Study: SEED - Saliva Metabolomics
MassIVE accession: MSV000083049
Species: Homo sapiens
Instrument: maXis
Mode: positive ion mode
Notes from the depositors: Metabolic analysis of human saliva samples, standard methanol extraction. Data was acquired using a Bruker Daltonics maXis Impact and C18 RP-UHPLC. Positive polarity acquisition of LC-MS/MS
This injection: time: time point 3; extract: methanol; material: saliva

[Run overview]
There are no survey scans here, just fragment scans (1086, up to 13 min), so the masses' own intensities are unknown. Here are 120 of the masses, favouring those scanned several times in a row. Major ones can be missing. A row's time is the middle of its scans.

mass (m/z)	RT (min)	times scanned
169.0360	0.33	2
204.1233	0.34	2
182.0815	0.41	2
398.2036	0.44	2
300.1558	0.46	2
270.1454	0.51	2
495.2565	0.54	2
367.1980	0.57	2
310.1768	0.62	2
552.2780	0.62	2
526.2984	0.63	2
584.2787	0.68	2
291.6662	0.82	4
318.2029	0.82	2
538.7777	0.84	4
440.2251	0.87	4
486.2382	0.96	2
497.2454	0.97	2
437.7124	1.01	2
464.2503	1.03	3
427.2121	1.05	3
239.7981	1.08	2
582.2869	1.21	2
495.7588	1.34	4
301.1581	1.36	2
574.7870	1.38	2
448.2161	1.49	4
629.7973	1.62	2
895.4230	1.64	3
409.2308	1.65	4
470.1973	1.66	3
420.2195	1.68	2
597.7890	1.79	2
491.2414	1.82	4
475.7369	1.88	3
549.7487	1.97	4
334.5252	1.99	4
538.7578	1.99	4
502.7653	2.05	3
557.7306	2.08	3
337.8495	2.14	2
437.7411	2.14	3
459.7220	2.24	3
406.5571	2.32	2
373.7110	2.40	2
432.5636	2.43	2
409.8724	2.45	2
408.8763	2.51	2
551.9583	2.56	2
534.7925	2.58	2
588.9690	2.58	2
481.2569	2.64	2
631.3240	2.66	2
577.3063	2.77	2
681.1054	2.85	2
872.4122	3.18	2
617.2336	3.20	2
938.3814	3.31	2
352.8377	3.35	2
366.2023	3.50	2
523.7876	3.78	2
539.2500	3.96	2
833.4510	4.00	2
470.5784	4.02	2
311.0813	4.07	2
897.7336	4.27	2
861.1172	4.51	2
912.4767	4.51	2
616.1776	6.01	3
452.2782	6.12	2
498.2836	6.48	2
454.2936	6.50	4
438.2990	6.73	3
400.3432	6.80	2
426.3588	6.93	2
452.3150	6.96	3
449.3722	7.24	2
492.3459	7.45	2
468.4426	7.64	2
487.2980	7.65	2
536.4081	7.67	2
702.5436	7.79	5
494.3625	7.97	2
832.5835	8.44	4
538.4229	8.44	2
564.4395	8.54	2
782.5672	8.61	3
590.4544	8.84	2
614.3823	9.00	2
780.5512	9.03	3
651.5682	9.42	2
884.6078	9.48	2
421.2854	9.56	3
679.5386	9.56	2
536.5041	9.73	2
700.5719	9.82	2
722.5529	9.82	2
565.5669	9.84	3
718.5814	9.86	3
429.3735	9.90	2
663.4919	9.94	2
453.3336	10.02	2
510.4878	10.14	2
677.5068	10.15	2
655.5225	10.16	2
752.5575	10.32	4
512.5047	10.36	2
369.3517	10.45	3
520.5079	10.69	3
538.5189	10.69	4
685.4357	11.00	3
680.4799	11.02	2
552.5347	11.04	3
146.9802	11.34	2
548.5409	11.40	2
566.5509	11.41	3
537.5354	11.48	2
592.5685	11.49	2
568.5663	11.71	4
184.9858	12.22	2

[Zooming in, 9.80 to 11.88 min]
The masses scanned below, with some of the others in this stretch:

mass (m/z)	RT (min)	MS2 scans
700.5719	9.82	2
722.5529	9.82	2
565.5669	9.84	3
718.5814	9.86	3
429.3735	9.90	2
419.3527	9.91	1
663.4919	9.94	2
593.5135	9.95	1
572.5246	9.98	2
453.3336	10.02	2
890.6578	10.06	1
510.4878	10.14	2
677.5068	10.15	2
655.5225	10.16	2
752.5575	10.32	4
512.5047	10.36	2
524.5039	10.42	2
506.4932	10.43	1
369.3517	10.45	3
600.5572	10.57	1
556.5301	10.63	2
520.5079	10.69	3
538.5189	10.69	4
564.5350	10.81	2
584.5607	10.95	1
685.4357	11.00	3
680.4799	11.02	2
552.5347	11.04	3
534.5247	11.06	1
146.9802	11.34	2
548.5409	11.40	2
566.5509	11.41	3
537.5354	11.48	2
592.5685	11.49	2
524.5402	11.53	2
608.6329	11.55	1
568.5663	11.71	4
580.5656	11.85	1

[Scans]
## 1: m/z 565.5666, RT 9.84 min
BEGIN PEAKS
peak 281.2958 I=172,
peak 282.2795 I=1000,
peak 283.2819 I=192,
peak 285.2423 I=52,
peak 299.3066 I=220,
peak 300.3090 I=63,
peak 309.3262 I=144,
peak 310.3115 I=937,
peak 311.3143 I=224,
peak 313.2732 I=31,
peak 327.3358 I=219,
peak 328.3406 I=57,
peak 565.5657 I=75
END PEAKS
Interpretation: [M+H]+ of C36H72N2O2; probably N-[2-(hexadecanoylamino)ethyl]octadecanamide, CCCCCCCCCCCCCCCCCC(=O)NCCNC(=O)CCCCCCCCCCCCCCC or a near isomer. Confidence 0.73. Likely class: Fatty Acyls.
Fragment ions:
565.5657: precursor
327.3358: C20H43N2O+
310.3115: C20H40NO+
309.3262: C20H41N2+
299.3066: C18H39N2O+
282.2795: C18H36NO+
281.2958: C18H37N2+

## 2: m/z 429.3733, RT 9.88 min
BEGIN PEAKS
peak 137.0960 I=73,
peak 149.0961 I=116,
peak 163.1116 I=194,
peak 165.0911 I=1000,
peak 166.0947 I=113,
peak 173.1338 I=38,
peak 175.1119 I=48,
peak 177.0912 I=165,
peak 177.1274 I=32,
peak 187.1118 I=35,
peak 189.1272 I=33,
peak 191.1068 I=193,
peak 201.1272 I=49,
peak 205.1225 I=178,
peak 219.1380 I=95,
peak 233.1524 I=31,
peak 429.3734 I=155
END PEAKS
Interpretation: Likely formula C29H48O2 ([M+H]+, ion C29H49O2+). Confidence 0.73.
Fragment ions:
429.3734: precursor
219.1380: C14H19O2+
205.1225: C13H17O2+
201.1272: C14H17O+
191.1068: C12H15O2+
177.0912: C11H13O2+
175.1119: C12H15O+
165.0911: C10H13O2+
163.1116: C11H15O+
149.0961: C10H13O+
137.0960: C9H13O+

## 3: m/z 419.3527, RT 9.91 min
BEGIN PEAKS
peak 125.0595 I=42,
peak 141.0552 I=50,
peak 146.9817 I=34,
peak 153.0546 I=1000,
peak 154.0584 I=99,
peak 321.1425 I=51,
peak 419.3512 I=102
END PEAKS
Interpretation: Likely formula C27H46O3 ([M+H]+, ion C27H47O3+). Confidence 0.91.
Structure candidates for C27H46O3 [M+H]+, most likely first:
CCCCCCCCCCCCCCCCCCCCC1=CC(=O)C=C(OC)C1=O (in silico), p=0.08
COc1c(O)cc(O)cc1CCC(C)CCCC(C)CCCC(C)CCC=C(C)C, p=0.04
something else, p=0.88
Fragment ions:
419.3512: precursor
153.0546: C8H9O3+
141.0552: C7H9O3+
125.0595: C7H9O2+

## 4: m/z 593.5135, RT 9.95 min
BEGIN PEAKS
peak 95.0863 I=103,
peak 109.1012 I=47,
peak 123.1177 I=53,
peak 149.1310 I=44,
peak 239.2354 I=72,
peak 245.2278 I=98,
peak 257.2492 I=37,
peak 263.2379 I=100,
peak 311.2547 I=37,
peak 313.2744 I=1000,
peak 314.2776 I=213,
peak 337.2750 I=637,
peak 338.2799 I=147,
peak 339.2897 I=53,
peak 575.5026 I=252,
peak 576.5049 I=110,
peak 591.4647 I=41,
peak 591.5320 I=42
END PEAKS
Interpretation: Best ion formula, uncertain: C37H69O5+.
Fragment ions:
575.5026: C37H67O4+
339.2897: C21H39O3+
337.2750: C21H37O3+
313.2744: C19H37O3+
263.2379: C18H31O+
245.2278: C18H29+
123.1177: C9H15+
109.1012: C8H13+
95.0863: C7H11+

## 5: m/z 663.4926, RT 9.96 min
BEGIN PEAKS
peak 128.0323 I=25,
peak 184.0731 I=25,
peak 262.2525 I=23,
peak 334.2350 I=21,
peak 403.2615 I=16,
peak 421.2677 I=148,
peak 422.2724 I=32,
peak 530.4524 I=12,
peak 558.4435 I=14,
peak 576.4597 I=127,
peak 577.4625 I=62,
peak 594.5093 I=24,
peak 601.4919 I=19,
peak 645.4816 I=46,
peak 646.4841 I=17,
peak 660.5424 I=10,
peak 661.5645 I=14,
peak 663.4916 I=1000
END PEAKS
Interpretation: Tentatively Topostin D (D640), CCCCCCCCCCCCCC(CC(=O)NCC(=O)NC(CO)C(=O)O)OC(=O)CCCCCCCCCCCC(C)C or a related isomer (C36H68N2O7, [M+Na]+). Confidence 0.52.
Fragment ions:
663.4916: precursor
645.4816: C36H66N2NaO6+
601.4919: C35H66N2NaO4+
594.5093: C36H68NO5+
530.4524: C32H61NNaO3+
421.2677: C21H38N2NaO5+
334.2350: C18H33NNaO3+
128.0323: C3H7NNaO3+

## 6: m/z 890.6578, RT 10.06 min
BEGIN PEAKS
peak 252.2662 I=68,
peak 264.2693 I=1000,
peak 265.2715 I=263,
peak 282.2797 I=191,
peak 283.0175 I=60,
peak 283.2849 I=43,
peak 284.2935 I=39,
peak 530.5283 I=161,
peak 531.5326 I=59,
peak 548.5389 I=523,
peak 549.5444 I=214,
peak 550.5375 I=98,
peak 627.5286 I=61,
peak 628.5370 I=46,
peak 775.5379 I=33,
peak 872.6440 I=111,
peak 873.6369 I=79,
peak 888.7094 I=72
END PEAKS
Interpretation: Likely formula C48H91NO13 ([M+H]+, ion C48H92NO13+). Confidence 0.96. Likely class: Sphingolipids.
Fragment ions:
873.6369: C48H89O13+
872.6440: C48H90NO12+
548.5389: C36H70NO2+
530.5283: C36H68NO+
282.2797: C18H36NO+
264.2693: C18H34N+

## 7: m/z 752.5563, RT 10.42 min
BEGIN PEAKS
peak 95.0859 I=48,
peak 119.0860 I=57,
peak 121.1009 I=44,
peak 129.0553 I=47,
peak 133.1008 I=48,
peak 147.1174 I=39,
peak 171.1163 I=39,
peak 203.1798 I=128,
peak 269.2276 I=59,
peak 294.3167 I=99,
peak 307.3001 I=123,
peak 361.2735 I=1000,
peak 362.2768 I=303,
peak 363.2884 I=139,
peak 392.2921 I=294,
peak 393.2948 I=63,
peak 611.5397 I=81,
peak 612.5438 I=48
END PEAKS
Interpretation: Likely formula C43H78NO7P ([M+H]+, ion C43H79NO7P+). Confidence 0.98.
Fragment ions:
611.5397: C41H71O3+
392.2921: C20H43NO4P+
363.2884: C23H39O3+
361.2735: C23H37O3+
307.3001: C21H39O+
294.3167: C20H40N+
269.2276: C20H29+
203.1798: C15H23+
133.1008: C10H13+
129.0553: C6H9O3+
121.1009: C9H13+
119.0860: C9H11+
95.0859: C7H11+

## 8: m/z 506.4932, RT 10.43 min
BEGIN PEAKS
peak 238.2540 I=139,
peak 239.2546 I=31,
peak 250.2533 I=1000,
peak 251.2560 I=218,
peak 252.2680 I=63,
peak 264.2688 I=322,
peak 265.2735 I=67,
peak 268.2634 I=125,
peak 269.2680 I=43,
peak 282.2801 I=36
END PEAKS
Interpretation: Fragments are those of a ceramide. Mass fits Cer 33:1;O2, C33H65NO3, as [M+H-H2O]+. Only the total of carbons and double bonds is known.
Fragment ions:
268.2634: C17H34NO+
264.2688: C18H34N+
252.2680: C17H34N+
250.2533: C17H32N+
238.2540: C16H32N+

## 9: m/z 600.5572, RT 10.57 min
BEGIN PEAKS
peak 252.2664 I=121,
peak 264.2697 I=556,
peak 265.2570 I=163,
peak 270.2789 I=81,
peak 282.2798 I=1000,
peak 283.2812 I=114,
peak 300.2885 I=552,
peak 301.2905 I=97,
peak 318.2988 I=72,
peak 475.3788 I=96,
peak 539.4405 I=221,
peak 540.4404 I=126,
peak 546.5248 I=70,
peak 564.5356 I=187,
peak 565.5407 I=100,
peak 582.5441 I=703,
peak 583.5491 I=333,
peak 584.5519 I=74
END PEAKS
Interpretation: Likely formula C36H73NO5 ([M+H]+, ion C36H74NO5+). Confidence 0.96.
Fragment ions:
582.5441: C36H72NO4+
564.5356: C36H70NO3+
546.5248: C36H68NO2+
318.2988: C18H40NO3+
300.2885: C18H38NO2+
282.2798: C18H36NO+
270.2789: C17H36NO+
264.2697: C18H34N+

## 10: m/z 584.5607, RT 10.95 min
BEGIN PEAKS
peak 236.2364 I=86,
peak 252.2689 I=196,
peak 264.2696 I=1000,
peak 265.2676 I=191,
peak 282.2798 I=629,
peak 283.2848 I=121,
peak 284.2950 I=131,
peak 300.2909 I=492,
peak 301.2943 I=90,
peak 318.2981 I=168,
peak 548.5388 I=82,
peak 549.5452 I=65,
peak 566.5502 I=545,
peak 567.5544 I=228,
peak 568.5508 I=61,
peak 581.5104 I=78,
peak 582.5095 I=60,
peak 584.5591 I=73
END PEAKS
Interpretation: Best ion formula, uncertain: C36H74NO4+. Confidence 0.77.
Fragment ions:
584.5591: precursor
566.5502: C36H72NO3+
548.5388: C36H70NO2+
300.2909: C18H38NO2+
284.2950: C18H38NO+
282.2798: C18H36NO+
264.2696: C18H34N+
252.2689: C17H34N+
236.2364: C16H30N+

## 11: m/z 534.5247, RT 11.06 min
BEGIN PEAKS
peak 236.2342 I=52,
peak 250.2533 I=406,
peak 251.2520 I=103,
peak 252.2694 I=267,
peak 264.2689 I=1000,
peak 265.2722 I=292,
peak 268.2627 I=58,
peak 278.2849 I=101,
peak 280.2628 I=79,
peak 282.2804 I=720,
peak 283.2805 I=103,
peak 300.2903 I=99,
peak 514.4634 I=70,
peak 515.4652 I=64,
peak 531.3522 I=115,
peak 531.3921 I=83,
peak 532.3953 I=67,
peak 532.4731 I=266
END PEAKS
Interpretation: Lipid: Cer 35:1;O2 (C35H69NO3, [M+H-H2O]+). Only the total of carbons and double bonds is known.
Fragment ions:
300.2903: C18H38NO2+
282.2804: C18H36NO+
280.2628: C18H34NO+
278.2849: C19H36N+
268.2627: C17H34NO+
264.2689: C18H34N+
252.2694: C17H34N+
250.2533: C17H32N+

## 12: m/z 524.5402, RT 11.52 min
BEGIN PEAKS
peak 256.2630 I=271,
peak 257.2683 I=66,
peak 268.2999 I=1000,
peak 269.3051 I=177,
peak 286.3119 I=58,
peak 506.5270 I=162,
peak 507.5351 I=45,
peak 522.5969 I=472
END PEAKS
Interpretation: Likely formula C34H69NO2 ([M+H]+, ion C34H70NO2+). Confidence 0.99.
Fragment ions:
286.3119: C18H40NO+
268.2999: C18H38N+
256.2630: C16H34NO+

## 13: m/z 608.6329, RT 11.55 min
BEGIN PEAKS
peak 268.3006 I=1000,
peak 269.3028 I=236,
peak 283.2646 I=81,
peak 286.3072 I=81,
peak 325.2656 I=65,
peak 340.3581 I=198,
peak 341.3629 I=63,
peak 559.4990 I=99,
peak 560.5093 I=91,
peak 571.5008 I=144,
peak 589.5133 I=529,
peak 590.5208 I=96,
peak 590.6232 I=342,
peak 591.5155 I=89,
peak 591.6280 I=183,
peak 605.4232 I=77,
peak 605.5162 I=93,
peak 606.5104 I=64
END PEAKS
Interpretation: Likely formula C40H81NO2 ([M+H]+, ion C40H82NO2+). A better scan would help confirm this. Confidence 0.79.
Fragment ions:
590.6232: C40H80NO+
340.3581: C22H46NO+
283.2646: C18H35O2+
268.3006: C18H38N+

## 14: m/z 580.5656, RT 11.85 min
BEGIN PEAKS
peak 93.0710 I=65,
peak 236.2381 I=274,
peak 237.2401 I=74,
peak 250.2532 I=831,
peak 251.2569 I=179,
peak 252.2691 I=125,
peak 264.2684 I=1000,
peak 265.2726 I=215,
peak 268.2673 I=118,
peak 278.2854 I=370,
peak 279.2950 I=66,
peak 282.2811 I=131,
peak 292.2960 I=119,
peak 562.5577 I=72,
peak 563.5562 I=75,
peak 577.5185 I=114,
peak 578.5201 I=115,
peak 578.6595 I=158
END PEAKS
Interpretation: Cer 37:1;O2, C37H73NO3, [M+H]+; ceramide by its class-specific fragments.
Fragment ions:
562.5577: C37H72NO2+
282.2811: C18H36NO+
278.2854: C19H36N+
264.2684: C18H34N+
252.2691: C17H34N+
250.2532: C17H32N+
236.2381: C16H30N+
93.0710: C7H9+

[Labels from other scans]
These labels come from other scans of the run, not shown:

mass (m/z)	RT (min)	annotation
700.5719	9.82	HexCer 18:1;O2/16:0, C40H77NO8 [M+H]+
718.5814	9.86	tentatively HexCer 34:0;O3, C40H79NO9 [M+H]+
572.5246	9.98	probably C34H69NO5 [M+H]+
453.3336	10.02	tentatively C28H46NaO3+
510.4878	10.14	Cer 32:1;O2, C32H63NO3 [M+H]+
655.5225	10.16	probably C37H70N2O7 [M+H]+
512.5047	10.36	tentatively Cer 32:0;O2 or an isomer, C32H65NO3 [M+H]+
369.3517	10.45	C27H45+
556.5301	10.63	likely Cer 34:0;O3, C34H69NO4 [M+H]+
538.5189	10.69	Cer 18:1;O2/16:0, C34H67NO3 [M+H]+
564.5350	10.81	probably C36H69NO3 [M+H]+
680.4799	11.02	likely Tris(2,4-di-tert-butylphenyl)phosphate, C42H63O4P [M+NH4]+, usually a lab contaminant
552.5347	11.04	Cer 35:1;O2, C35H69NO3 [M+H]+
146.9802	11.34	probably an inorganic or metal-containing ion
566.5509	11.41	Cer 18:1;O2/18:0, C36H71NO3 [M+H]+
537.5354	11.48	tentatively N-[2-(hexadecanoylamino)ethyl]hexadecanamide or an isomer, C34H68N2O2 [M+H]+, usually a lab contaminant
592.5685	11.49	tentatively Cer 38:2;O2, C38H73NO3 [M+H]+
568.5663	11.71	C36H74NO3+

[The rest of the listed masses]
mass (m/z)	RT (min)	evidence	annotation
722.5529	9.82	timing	probably [M+Na]+ of the molecule that gives 700.5719 (HexCer 18:1;O2/16:0)
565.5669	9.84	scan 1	likely N-[2-(hexadecanoylamino)ethyl]octadecanamide or an isomer, C36H72N2O2 [M+H]+, usually a lab contaminant
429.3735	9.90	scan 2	probably C29H48O2 [M+H]+
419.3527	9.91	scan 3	probably C27H46O3 [M+H]+
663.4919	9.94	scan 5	tentatively Topostin D (D640) or an isomer, C36H68N2O7 [M+Na]+
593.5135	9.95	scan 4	tentatively C37H69O5+
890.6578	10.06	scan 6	probably C48H91NO13 [M+H]+
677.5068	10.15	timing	probably [M+Na]+ of the molecule that gives 655.5225 (C37H70N2O7)
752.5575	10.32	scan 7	probably C43H78NO7P [M+H]+
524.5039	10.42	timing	probably [M+H]+ of the molecule that gives 506.4932 (Cer 33:1;O2)
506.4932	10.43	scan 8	Cer 33:1;O2, C33H65NO3 [M+H-H2O]+
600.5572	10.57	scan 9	probably C36H73NO5 [M+H]+
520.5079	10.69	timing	probably [M+H-H2O]+ of the molecule that gives 538.5189 (Cer 18:1;O2/16:0)
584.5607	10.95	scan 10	tentatively C36H74NO4+
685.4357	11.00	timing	probably [M+Na]+ of the molecule that gives 680.4799 (likely Tris(2,4-di-tert-butylphenyl)phosphate), usually a lab contaminant
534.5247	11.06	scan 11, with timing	probably [M+H-H2O]+ of the molecule that gives 552.5347 (Cer 35:1;O2)
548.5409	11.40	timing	probably [M+H-H2O]+ of the molecule that gives 566.5509 (Cer 18:1;O2/18:0)
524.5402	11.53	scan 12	probably C34H69NO2 [M+H]+
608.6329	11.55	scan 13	probably C40H81NO2 [M+H]+
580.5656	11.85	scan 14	Cer 37:1;O2, C37H73NO3 [M+H]+

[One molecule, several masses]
- At 9.82 min, 2 masses probably come from one molecule, HexCer 18:1;O2/16:0 (C40H77NO8): 700.5719 [M+H]+ and 722.5529 [M+Na]+.
- At 10.16 min, 2 masses probably come from one molecule, C37H70N2O7: 655.5225 [M+H]+ and 677.5068 [M+Na]+.
- At 10.43 min, 2 masses probably come from one molecule, Cer 33:1;O2 (C33H65NO3): 506.4932 [M+H-H2O]+ and 524.5039 [M+H]+.
- At 10.69 min, 2 masses probably come from one molecule, Cer 18:1;O2/16:0 (C34H67NO3): 538.5189 [M+H]+ and 520.5079 [M+H-H2O]+.
- At 11.02 min, 2 masses probably come from one molecule, likely Tris(2,4-di-tert-butylphenyl)phosphate (C42H63O4P), usually a lab contaminant: 680.4799 [M+NH4]+ and 685.4357 [M+Na]+.
- At 11.04 min, 2 masses probably come from one molecule, Cer 35:1;O2 (C35H69NO3): 552.5347 [M+H]+ and 534.5247 [M+H-H2O]+.
- At 11.41 min, 2 masses probably come from one molecule, Cer 18:1;O2/18:0 (C36H71NO3): 566.5509 [M+H]+ and 548.5409 [M+H-H2O]+.